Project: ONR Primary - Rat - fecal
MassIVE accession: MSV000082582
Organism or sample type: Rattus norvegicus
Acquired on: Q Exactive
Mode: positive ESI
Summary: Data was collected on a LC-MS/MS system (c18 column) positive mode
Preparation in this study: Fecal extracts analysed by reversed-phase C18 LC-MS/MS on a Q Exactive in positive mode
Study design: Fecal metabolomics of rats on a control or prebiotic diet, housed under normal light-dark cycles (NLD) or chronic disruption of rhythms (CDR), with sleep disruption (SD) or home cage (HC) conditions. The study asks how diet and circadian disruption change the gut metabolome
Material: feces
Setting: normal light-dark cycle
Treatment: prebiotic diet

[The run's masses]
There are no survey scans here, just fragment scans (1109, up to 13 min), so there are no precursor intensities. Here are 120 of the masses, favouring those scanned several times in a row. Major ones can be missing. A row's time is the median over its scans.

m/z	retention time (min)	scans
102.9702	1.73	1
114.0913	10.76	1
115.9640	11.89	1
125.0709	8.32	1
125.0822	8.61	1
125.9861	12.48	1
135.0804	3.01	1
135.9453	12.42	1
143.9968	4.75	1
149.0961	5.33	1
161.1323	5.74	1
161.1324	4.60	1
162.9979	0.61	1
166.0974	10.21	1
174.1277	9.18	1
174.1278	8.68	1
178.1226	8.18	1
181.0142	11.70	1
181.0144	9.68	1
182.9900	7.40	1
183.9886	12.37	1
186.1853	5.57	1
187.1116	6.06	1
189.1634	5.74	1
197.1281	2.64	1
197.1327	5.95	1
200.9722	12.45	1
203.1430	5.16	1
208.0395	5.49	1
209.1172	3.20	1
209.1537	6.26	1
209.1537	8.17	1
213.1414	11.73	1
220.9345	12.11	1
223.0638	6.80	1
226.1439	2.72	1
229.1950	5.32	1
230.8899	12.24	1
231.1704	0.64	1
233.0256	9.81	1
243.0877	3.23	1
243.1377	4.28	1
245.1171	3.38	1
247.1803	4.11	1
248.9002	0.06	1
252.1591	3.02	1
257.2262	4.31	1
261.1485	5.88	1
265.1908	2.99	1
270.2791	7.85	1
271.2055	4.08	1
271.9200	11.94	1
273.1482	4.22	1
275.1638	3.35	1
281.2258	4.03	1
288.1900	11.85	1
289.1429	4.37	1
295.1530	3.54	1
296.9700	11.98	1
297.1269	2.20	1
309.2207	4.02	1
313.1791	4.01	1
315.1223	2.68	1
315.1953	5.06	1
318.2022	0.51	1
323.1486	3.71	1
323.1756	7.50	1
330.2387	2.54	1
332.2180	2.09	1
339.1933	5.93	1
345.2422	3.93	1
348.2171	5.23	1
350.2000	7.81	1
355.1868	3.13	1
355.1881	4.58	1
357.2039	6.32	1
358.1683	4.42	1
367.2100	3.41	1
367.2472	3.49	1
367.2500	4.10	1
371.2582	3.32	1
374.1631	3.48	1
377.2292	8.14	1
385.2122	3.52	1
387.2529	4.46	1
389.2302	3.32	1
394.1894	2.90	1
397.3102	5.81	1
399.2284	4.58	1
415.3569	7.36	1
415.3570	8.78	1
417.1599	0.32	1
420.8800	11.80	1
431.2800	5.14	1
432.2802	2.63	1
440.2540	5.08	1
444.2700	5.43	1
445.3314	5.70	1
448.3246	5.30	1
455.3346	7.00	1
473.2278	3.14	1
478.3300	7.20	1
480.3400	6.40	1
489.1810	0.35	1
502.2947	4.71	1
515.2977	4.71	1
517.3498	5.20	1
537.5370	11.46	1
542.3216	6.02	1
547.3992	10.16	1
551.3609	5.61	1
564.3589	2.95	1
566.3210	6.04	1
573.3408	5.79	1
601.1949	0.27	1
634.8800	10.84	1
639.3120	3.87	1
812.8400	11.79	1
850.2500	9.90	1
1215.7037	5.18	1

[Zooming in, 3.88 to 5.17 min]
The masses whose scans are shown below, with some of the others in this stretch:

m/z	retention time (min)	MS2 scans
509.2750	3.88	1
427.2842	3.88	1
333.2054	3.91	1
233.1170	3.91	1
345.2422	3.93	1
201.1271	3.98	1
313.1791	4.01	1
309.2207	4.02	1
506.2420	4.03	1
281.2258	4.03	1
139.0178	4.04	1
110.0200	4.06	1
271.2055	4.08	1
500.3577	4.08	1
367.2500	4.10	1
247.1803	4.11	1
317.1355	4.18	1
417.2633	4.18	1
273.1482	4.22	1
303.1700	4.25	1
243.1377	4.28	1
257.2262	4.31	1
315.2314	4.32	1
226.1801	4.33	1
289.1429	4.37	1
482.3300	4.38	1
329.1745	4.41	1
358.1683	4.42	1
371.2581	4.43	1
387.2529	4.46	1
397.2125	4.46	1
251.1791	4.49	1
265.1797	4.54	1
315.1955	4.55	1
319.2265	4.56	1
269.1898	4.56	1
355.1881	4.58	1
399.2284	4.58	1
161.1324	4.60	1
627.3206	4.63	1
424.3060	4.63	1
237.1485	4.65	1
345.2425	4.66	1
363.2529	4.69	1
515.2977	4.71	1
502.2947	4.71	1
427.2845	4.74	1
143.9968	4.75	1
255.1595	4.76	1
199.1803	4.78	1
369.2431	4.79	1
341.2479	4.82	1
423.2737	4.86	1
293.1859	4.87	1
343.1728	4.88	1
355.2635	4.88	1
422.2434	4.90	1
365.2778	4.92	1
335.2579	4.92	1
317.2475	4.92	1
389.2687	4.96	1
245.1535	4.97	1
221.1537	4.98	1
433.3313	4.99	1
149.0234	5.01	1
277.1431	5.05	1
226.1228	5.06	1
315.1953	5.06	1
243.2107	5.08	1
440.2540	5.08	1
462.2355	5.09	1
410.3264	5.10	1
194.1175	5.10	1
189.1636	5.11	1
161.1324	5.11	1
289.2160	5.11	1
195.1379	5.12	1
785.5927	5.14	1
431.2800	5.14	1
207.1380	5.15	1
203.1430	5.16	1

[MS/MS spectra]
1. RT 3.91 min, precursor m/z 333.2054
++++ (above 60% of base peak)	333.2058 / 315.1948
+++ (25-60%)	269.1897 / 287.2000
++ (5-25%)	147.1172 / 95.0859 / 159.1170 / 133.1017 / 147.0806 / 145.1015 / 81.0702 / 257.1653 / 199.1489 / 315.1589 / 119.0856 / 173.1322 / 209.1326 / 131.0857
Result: Composition C20H29O4+; not identified further.
Assigned peaks:
333.2058 precursor
315.1948 C20H27O3+
287.2000 C19H27O2+
269.1897 C19H25O+
199.1489 C15H19+
173.1322 C13H17+
159.1170 C12H15+
147.1172 C11H15+
147.0806 C10H11O+
145.1015 C11H13+
133.1017 C10H13+
131.0857 C10H11+
119.0856 C9H11+
95.0859 C7H11+
81.0702 C6H9+

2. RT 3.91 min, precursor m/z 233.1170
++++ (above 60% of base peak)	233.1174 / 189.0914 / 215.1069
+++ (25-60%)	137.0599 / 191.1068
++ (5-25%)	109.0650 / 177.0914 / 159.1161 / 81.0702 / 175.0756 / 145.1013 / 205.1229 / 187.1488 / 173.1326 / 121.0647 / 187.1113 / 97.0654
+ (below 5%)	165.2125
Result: Composition C14H17O3+; not identified further.
Assigned peaks:
233.1174 precursor
215.1069 C14H15O2+
205.1229 C13H17O2+
191.1068 C12H15O2+
189.0914 C12H13O2+
187.1113 C13H15O+
177.0914 C11H13O2+
175.0756 C11H11O2+
159.1161 C12H15+
145.1013 C11H13+
137.0599 C8H9O2+
121.0647 C8H9O+
109.0650 C7H9O+
97.0654 C6H9O+
81.0702 C6H9+

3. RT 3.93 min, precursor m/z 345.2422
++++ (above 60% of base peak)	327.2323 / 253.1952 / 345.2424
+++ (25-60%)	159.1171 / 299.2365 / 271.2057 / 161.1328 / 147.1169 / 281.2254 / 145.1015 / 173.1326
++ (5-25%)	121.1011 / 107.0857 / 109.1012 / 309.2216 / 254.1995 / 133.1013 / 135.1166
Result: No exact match. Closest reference: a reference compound, CC1(C(=O)O)CCCC2(C)C1CCC13CC(CCC21)C1(CO)OC31 ([M+H-H2O]+ 317.2111), shifted by +28.0313 (+C2H4). That gives C22H33O3+. The scaffold is a hypothesis.
Assigned peaks:
345.2424 precursor
327.2323 C22H31O2+
309.2216 C22H29O+
299.2365 C21H31O+
271.2057 C19H27O+
253.1952 C19H25+
173.1326 C13H17+
161.1328 C12H17+
159.1171 C12H15+
147.1169 C11H15+
145.1015 C11H13+
135.1166 C10H15+
133.1013 C10H13+
121.1011 C9H13+
109.1012 C8H13+
107.0857 C8H11+

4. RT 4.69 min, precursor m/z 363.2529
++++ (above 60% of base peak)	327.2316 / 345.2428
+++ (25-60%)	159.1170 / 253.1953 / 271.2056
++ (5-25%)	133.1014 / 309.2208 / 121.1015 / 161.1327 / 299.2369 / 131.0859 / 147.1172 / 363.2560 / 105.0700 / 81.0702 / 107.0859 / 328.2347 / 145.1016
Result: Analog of Digitoxigenin (CC12CCC(O)CC1CCC1C2CCC2(C)C(C3=CC(=O)OC3)CCC12O); mass difference -12.0000, -C. Formula C22H34O4, [M+H]+. The link is tentative.
Assigned peaks:
363.2560 precursor
345.2428 C22H33O3+
327.2316 C22H31O2+
309.2208 C22H29O+
161.1327 C12H17+
159.1170 C12H15+
147.1172 C11H15+
145.1016 C11H13+
133.1014 C10H13+
131.0859 C10H11+
121.1015 C9H13+
107.0859 C8H11+
105.0700 C8H9+
81.0702 C6H9+

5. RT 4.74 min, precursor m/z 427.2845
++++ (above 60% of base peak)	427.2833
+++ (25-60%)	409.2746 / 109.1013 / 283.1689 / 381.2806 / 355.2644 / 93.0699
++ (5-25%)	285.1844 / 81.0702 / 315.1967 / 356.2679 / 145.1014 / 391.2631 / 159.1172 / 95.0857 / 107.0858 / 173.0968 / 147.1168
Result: Composition C27H39O4+; not identified further. Likely class: Steroids and steroid derivatives.
Assigned peaks:
427.2833 precursor
409.2746 C27H37O3+
391.2631 C27H35O2+
381.2806 C26H37O2+
355.2644 C24H35O2+
315.1967 C20H27O3+
285.1844 C19H25O2+
283.1689 C19H23O2+
173.0968 C12H13O+
159.1172 C12H15+
147.1168 C11H15+
145.1014 C11H13+
109.1013 C8H13+
107.0858 C8H11+
95.0857 C7H11+
93.0699 C7H9+
81.0702 C6H9+

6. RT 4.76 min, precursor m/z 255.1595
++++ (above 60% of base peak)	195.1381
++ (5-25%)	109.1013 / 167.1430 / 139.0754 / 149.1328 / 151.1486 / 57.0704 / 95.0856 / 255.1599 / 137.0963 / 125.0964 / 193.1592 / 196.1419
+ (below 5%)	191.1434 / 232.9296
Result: C14H23O4+; most likely C14H22O4 as [M+H]+. No structure assigned.
Assigned peaks:
255.1599 precursor
195.1381 C12H19O2+
193.1592 C13H21O+
191.1434 C13H19O+
167.1430 C11H19O+
151.1486 C11H19+
149.1328 C11H17+
139.0754 C8H11O2+
137.0963 C9H13O+
125.0964 C8H13O+
109.1013 C8H13+
95.0856 C7H11+
57.0704 C4H9+

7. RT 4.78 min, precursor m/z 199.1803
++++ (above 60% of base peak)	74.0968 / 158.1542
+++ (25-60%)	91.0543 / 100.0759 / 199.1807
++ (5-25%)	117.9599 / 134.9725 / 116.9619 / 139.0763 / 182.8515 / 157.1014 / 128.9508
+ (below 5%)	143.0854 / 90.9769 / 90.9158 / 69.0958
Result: Composition C11H23N2O+; not identified further. Likely class: Organic carbonic acids and derivatives.
Assigned peaks:
199.1807 precursor
158.1542 C9H20NO+
100.0759 C5H10NO+
91.0543 C7H7+
74.0968 C4H12N+

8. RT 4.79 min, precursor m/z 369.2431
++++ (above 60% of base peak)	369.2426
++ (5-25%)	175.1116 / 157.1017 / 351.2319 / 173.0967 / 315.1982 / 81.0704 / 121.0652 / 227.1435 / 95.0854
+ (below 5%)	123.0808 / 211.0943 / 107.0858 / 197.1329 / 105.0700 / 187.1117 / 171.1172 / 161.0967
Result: Composition C24H33O3+; not identified further. Likely class: Steroids and steroid derivatives.
Assigned peaks:
369.2426 precursor
351.2319 C24H31O2+
227.1435 C16H19O+
197.1329 C15H17+
187.1117 C13H15O+
175.1116 C12H15O+
173.0967 C12H13O+
171.1172 C13H15+
161.0967 C11H13O+
157.1017 C12H13+
123.0808 C8H11O+
121.0652 C8H9O+
107.0858 C8H11+
105.0700 C8H9+
95.0854 C7H11+
81.0704 C6H9+

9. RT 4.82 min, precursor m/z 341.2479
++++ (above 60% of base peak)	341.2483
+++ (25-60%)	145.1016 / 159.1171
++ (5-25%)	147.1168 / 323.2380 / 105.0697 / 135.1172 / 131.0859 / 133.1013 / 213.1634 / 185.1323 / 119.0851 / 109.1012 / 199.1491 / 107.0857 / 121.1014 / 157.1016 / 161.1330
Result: Composition C23H33O2+; not identified further. Likely class: Steroids and steroid derivatives.
Assigned peaks:
341.2483 precursor
323.2380 C23H31O+
213.1634 C16H21+
199.1491 C15H19+
185.1323 C14H17+
161.1330 C12H17+
159.1171 C12H15+
157.1016 C12H13+
147.1168 C11H15+
145.1016 C11H13+
135.1172 C10H15+
133.1013 C10H13+
131.0859 C10H11+
121.1014 C9H13+
119.0851 C9H11+
109.1012 C8H13+
107.0857 C8H11+
105.0697 C8H9+

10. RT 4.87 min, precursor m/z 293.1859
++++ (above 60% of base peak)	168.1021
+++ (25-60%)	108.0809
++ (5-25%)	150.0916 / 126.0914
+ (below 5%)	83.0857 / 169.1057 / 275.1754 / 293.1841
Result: Composition C16H25N2O3+; not identified further.
Assigned peaks:
293.1841 precursor
275.1754 C16H23N2O2+
168.1021 C9H14NO2+
150.0916 C9H12NO+
126.0914 C7H12NO+
108.0809 C7H10N+
83.0857 C6H11+

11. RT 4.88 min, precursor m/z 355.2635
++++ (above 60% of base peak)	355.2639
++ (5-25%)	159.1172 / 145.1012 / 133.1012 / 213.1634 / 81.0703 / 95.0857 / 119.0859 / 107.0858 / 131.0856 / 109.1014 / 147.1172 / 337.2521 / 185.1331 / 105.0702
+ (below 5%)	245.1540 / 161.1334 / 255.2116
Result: Composition C24H35O2+; not identified further. Likely class: Steroids and steroid derivatives.
Assigned peaks:
355.2639 precursor
337.2521 C24H33O+
255.2116 C19H27+
245.1540 C16H21O2+
213.1634 C16H21+
185.1331 C14H17+
161.1334 C12H17+
159.1172 C12H15+
147.1172 C11H15+
145.1012 C11H13+
133.1012 C10H13+
131.0856 C10H11+
119.0859 C9H11+
109.1014 C8H13+
107.0858 C8H11+
105.0702 C8H9+
95.0857 C7H11+
81.0703 C6H9+

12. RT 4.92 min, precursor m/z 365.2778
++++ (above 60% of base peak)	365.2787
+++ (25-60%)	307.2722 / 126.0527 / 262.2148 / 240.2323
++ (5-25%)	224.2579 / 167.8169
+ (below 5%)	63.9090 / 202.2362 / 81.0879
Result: Lauramidopropyl betaine, CCCCCCCCCCCC(=O)NCCC[N+](C)(C)CC(=O)[O-] or a close isomer (C19H38N2O3, [M+Na]+). Likely class: Carboxylic acids and derivatives.
Assigned peaks:
365.2787 precursor
307.2722 C17H36N2NaO+
262.2148 C15H29NNaO+
240.2323 C15H30NO+
126.0527 C4H9NNaO2+

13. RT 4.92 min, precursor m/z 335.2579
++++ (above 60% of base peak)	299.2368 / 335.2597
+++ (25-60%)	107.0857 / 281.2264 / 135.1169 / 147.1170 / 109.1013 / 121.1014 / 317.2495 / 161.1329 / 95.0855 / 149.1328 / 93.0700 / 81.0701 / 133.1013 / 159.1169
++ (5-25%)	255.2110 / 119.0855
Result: Level 3: C21H34O3 | [M+H]+ | 11-Keto-pregnanediol or isomer | C1C(=O)C2C(CCC3CC(O)CCC32C)C2CCC(C(C)O)C12C. Class: Lipids and lipid-like molecules > Steroids and steroid derivatives.
Assigned peaks:
335.2597 precursor
299.2368 C21H31O+
281.2264 C21H29+
255.2110 C19H27+
161.1329 C12H17+
159.1169 C12H15+
149.1328 C11H17+
147.1170 C11H15+
135.1169 C10H15+
133.1013 C10H13+
121.1014 C9H13+
119.0855 C9H11+
109.1013 C8H13+
107.0857 C8H11+
95.0855 C7H11+

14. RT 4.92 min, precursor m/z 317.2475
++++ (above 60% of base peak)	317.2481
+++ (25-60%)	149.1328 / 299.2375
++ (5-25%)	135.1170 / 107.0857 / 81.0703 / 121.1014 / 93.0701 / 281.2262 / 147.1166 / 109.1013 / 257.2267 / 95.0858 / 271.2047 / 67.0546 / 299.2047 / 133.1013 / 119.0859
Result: Appears at about the same time as scan 13, and together they fit one molecule, C21H34O3, as [M+H]+ there and [M+H-H2O]+ here. The ion is then C21H33O2+.
Assigned peaks:
317.2481 precursor
299.2375 C21H31O+
281.2262 C21H29+
257.2267 C19H29+
149.1328 C11H17+
147.1166 C11H15+
135.1170 C10H15+
133.1013 C10H13+
121.1014 C9H13+
119.0859 C9H11+
109.1013 C8H13+
107.0857 C8H11+
95.0858 C7H11+
93.0701 C7H9+
81.0703 C6H9+
67.0546 C5H7+

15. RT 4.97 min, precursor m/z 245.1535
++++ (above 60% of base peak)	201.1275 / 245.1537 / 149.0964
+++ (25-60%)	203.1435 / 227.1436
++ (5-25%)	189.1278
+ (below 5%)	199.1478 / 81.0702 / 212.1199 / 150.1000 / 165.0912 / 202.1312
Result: Composition C16H21O2+; not identified further. Likely class: Benzopyrans.
Assigned peaks:
245.1537 precursor
227.1436 C16H19O+
203.1435 C14H19O+
201.1275 C14H17O+
199.1478 C15H19+
189.1278 C13H17O+
149.0964 C10H13O+
81.0702 C6H9+

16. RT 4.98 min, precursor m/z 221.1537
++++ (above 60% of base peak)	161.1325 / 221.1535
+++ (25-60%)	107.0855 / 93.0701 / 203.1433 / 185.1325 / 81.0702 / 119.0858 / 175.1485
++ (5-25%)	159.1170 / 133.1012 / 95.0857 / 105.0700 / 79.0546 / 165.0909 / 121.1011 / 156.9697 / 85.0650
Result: Composition C14H21O2+; not identified further.
Assigned peaks:
221.1535 precursor
203.1433 C14H19O+
185.1325 C14H17+
175.1485 C13H19+
165.0909 C10H13O2+
161.1325 C12H17+
159.1170 C12H15+
133.1012 C10H13+
121.1011 C9H13+
119.0858 C9H11+
107.0855 C8H11+
105.0700 C8H9+
95.0857 C7H11+
93.0701 C7H9+
85.0650 C5H9O+
81.0702 C6H9+
79.0546 C6H7+

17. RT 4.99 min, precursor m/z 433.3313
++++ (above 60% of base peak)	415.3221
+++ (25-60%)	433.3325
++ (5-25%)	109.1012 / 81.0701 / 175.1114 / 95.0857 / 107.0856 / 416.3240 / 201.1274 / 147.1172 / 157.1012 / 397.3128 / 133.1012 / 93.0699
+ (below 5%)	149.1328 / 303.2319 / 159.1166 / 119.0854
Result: Composition C27H45O4+; not identified further. Likely class: Steroids and steroid derivatives.
Assigned peaks:
433.3325 precursor
415.3221 C27H43O3+
303.2319 C20H31O2+
201.1274 C14H17O+
175.1114 C12H15O+
157.1012 C12H13+
149.1328 C11H17+
147.1172 C11H15+
133.1012 C10H13+
109.1012 C8H13+
107.0856 C8H11+
95.0857 C7H11+
93.0699 C7H9+
81.0701 C6H9+

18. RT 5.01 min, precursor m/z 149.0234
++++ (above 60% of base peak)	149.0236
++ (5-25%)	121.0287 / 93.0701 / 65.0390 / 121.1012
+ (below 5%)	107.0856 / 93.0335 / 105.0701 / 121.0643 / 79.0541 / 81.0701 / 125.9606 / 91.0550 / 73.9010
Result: Composition C8H5O3+; not identified further.
Assigned peaks:
149.0236 precursor
121.0287 C7H5O2+
93.0335 C6H5O+
65.0390 C5H5+

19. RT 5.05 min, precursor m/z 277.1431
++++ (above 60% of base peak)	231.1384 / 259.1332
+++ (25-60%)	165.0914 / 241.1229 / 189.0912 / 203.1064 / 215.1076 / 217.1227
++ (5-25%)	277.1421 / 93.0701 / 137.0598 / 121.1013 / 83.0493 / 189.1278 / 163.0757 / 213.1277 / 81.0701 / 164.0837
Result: C16H21O4+; most likely C16H20O4 as [M+H]+. No structure assigned.
Structure candidates, most likely first:
CC1=C(C)C(=O)C(CCC2(C)CCC(=O)O2)=C(C)C1=O as [M+H]+ 21%
CC(=CCC1=C(C)C(=O)C(C)=C(C)C1=O)CCC(=O)O as [M+H]+ 16%
Tocopheronic acid, CC1=C(C)C(=O)C(CCC(C)(O)CCC(=O)O)=C(C)C1=O as [M+H-H2O]+ 7%
none of these 56%
Assigned peaks:
277.1421 precursor
259.1332 C16H19O3+
241.1229 C16H17O2+
231.1384 C15H19O2+
217.1227 C14H17O2+
215.1076 C14H15O2+
213.1277 C15H17O+
203.1064 C13H15O2+
189.1278 C13H17O+
189.0912 C12H13O2+
165.0914 C10H13O2+
163.0757 C10H11O2+
137.0598 C8H9O2+
121.1013 C9H13+
93.0701 C7H9+
83.0493 C5H7O+
81.0701 C6H9+

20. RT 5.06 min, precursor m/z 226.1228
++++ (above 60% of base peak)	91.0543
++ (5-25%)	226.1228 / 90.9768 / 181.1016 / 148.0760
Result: Composition C15H16NO+; not identified further.
Assigned peaks:
226.1228 precursor
181.1016 C14H13+
148.0760 C9H10NO+
91.0543 C7H7+

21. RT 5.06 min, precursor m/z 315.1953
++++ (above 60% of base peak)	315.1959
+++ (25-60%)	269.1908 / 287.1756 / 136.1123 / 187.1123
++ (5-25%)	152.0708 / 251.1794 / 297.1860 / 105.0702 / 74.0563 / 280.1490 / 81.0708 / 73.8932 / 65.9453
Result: Composition C20H27O3+; not identified further.
Assigned peaks:
315.1959 precursor
297.1860 C20H25O2+
269.1908 C19H25O+
251.1794 C19H23+
187.1123 C13H15O+
105.0702 C8H9+
81.0708 C6H9+

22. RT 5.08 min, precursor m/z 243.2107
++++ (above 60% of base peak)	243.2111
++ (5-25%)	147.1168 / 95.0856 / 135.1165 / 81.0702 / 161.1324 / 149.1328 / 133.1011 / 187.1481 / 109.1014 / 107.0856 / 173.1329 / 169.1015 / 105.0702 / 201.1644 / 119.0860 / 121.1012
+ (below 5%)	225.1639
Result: Composition C18H27+; not identified further.
Assigned peaks:
243.2111 precursor
201.1644 C15H21+
187.1481 C14H19+
173.1329 C13H17+
161.1324 C12H17+
149.1328 C11H17+
147.1168 C11H15+
135.1165 C10H15+
133.1011 C10H13+
121.1012 C9H13+
119.0860 C9H11+
109.1014 C8H13+
107.0856 C8H11+
105.0702 C8H9+
95.0856 C7H11+
81.0702 C6H9+

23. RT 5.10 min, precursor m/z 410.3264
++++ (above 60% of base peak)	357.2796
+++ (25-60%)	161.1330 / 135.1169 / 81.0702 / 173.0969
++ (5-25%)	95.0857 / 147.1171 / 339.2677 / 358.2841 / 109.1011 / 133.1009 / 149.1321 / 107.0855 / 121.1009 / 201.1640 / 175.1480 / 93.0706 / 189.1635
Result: Likely Deoxycholic acid, CC(CCC(=O)O)C1CCC2C3CCC4CC(O)CCC4(C)C3CC(O)C12C or a close isomer (C24H40O4, [M+NH4]+). Likely class: Steroids and steroid derivatives.
Structure candidates for C24H40O4 [M+NH4]+, most likely first:
Deoxycholic acid, CC(CCC(=O)O)C1CCC2C3CCC4CC(O)CCC4(C)C3CC(O)C12C 19%
Hyodeoxycholic acid, CC(CCC(=O)O)C1CCC2C3CC(O)C4CC(O)CCC4(C)C3CCC12C 8%
ChenoDeoxyCholic acid, CC(CCC(=O)O)C1CCC2C3C(O)CC4CC(O)CCC4(C)C3CCC12C 8%
CC(CCC(=O)O)C1CCC2C3CCC4CC(O)CCC4(C)C3C(O)CC12C 4%
11beta,12beta-Dihydroxy-5beta-cholan-24-oic Acid, CC(CCC(=O)O)C1CCC2C3CCC4CCCCC4(C)C3C(O)C(O)C12C 4%
none of these 57%
Assigned peaks:
357.2796 C24H37O2+
339.2677 C24H35O+
201.1640 C15H21+
189.1635 C14H21+
175.1480 C13H19+
173.0969 C12H13O+
161.1330 C12H17+
149.1321 C11H17+
147.1171 C11H15+
135.1169 C10H15+
133.1009 C10H13+
121.1009 C9H13+
109.1011 C8H13+
107.0855 C8H11+
95.0857 C7H11+
93.0706 C7H9+
81.0702 C6H9+

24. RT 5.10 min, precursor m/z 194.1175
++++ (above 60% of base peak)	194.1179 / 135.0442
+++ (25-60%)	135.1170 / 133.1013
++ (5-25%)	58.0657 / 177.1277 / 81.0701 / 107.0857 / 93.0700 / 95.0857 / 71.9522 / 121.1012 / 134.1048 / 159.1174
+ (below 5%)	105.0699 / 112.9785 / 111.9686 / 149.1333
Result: Composition C11H16NO2+; not identified further.
Assigned peaks:
194.1179 precursor
135.1170 C10H15+
135.0442 C8H7O2+
133.1013 C10H13+
121.1012 C9H13+
107.0857 C8H11+
105.0699 C8H9+
95.0857 C7H11+
93.0700 C7H9+
81.0701 C6H9+
58.0657 C3H8N+

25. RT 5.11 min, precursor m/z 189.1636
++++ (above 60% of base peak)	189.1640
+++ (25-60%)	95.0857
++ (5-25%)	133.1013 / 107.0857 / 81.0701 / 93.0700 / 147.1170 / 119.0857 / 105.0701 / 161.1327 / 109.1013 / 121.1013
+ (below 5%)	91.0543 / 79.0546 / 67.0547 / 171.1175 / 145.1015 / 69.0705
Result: Composition C14H21+; not identified further.
Assigned peaks:
189.1640 precursor
161.1327 C12H17+
147.1170 C11H15+
145.1015 C11H13+
133.1013 C10H13+
121.1013 C9H13+
119.0857 C9H11+
109.1013 C8H13+
107.0857 C8H11+
105.0701 C8H9+
95.0857 C7H11+
93.0700 C7H9+
91.0543 C7H7+
81.0701 C6H9+
79.0546 C6H7+
69.0705 C5H9+
67.0547 C5H7+

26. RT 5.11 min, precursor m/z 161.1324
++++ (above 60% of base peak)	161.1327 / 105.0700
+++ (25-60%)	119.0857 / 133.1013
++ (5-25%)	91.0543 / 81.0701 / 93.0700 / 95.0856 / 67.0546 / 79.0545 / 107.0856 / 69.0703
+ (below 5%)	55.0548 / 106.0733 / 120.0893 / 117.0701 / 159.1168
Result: Composition C12H17+; not identified further.
Assigned peaks:
161.1327 precursor
133.1013 C10H13+
119.0857 C9H11+
107.0856 C8H11+
105.0700 C8H9+
95.0856 C7H11+
93.0700 C7H9+
91.0543 C7H7+
81.0701 C6H9+
79.0545 C6H7+
69.0703 C5H9+
67.0546 C5H7+
55.0548 C4H7+

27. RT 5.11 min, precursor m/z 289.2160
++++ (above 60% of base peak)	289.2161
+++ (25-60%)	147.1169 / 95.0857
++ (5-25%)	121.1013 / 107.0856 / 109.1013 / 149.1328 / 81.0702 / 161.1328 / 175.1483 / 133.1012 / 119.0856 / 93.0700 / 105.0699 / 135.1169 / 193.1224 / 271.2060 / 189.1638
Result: Composition C19H29O2+; not identified further.
Assigned peaks:
289.2161 precursor
271.2060 C19H27O+
193.1224 C12H17O2+
189.1638 C14H21+
175.1483 C13H19+
161.1328 C12H17+
149.1328 C11H17+
147.1169 C11H15+
135.1169 C10H15+
133.1012 C10H13+
121.1013 C9H13+
119.0856 C9H11+
109.1013 C8H13+
107.0856 C8H11+
105.0699 C8H9+
95.0857 C7H11+
93.0700 C7H9+
81.0702 C6H9+

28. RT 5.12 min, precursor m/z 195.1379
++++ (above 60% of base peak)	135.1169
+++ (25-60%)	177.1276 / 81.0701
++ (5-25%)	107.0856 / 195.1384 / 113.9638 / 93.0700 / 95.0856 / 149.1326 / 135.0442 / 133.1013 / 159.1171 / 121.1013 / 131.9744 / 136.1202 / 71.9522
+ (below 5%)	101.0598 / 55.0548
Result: Composition C12H19O2+; not identified further. Likely class: Lactones.
Assigned peaks:
195.1384 precursor
177.1276 C12H17O+
159.1171 C12H15+
149.1326 C11H17+
135.1169 C10H15+
133.1013 C10H13+
121.1013 C9H13+
107.0856 C8H11+
101.0598 C5H9O2+
95.0856 C7H11+
93.0700 C7H9+
81.0701 C6H9+
55.0548 C4H7+

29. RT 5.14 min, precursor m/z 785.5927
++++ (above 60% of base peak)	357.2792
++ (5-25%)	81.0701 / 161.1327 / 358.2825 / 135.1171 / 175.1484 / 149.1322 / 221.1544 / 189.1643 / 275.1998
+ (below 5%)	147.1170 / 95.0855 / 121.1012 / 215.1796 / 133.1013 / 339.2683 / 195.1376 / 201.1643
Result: Elutes with scan 23, and together they fit one molecule, C24H40O4, as [M+NH4]+ there and [2M+H]+ here. The ion is then C48H81O8+.
Assigned peaks:
357.2792 C24H37O2+
339.2683 C24H35O+
275.1998 C18H27O2+
221.1544 C14H21O2+
215.1796 C16H23+
189.1643 C14H21+
175.1484 C13H19+
161.1327 C12H17+
149.1322 C11H17+
147.1170 C11H15+
135.1171 C10H15+
133.1013 C10H13+
121.1012 C9H13+
95.0855 C7H11+
81.0701 C6H9+

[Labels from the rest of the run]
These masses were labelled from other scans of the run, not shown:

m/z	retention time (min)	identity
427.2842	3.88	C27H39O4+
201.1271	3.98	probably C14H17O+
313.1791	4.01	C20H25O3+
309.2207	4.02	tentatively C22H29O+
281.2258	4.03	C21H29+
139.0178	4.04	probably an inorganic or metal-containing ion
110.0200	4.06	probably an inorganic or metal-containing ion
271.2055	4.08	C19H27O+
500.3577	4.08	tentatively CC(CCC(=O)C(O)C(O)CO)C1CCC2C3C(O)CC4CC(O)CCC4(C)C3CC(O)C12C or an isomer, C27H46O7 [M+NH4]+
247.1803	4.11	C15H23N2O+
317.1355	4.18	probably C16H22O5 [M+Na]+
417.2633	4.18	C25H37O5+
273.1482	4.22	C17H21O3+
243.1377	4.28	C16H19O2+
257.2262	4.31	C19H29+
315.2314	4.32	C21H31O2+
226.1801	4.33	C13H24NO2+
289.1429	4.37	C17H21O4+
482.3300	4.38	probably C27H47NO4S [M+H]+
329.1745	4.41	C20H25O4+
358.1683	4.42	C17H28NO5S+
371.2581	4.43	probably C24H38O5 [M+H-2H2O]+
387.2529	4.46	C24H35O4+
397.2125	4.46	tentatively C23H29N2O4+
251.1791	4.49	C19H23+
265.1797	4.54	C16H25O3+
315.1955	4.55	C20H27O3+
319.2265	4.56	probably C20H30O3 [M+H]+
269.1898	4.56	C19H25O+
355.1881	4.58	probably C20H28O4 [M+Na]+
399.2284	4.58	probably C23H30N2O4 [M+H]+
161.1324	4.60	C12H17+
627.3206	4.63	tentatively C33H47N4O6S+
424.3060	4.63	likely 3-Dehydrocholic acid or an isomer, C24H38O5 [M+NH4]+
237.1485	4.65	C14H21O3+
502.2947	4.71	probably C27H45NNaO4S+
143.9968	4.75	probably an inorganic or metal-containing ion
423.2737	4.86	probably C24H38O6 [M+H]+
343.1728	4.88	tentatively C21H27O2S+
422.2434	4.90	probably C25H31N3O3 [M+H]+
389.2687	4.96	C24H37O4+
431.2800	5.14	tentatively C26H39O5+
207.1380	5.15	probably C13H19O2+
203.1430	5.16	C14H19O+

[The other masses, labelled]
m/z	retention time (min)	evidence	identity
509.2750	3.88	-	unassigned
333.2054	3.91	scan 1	C20H29O4+
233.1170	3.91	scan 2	C14H17O3+
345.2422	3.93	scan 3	C22H33O3+
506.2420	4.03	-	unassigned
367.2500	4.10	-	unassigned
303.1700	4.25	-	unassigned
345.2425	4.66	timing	probably [M+H-H2O]+ of the molecule that gives 363.2529 (C22H34O4)
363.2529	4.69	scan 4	probably C22H34O4 [M+H]+
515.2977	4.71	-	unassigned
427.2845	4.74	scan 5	C27H39O4+
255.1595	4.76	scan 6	probably C14H22O4 [M+H]+
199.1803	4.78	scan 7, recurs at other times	C11H23N2O+ (perhaps background, or a peak's tail)
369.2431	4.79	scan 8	C24H33O3+
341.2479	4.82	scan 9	C23H33O2+
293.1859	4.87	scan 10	C16H25N2O3+
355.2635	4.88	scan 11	C24H35O2+
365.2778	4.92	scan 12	Lauramidopropyl betaine or an isomer, C19H38N2O3 [M+Na]+, usually a lab contaminant
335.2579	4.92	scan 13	tentatively 11-Keto-pregnanediol or an isomer, C21H34O3 [M+H]+
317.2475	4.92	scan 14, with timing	probably [M+H-H2O]+ of the molecule that gives 335.2579 (tentatively 11-Keto-pregnanediol or an isomer)
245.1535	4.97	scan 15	C16H21O2+
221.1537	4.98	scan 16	C14H21O2+
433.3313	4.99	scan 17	C27H45O4+
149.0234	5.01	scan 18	C8H5O3+
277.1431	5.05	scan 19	probably C16H20O4 [M+H]+
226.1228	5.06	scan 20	C15H16NO+
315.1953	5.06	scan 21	C20H27O3+
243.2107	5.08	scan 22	C18H27+
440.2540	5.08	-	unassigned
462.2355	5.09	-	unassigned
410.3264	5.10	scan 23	likely Deoxycholic acid or an isomer, C24H40O4 [M+NH4]+
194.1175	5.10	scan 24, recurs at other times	C11H16NO2+ (perhaps background, or a peak's tail)
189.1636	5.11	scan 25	C14H21+
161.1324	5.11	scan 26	C12H17+
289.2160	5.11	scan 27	C19H29O2+
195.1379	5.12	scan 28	C12H19O2+
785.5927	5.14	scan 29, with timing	probably [2M+H]+ of the molecule that gives 410.3264 (likely Deoxycholic acid or an isomer)

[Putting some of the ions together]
- At 4.69 min, 2 masses probably come from one molecule, C22H34O4: 363.2529 [M+H]+ and 345.2425 [M+H-H2O]+.
- At 4.92 min, 2 masses probably come from one molecule, tentatively 11-Keto-pregnanediol or an isomer (C21H34O3): 335.2579 [M+H]+ and 317.2475 [M+H-H2O]+.
- At 5.10 min, 2 masses probably come from one molecule, likely Deoxycholic acid or an isomer (C24H40O4): 410.3264 [M+NH4]+ and 785.5927 [2M+H]+.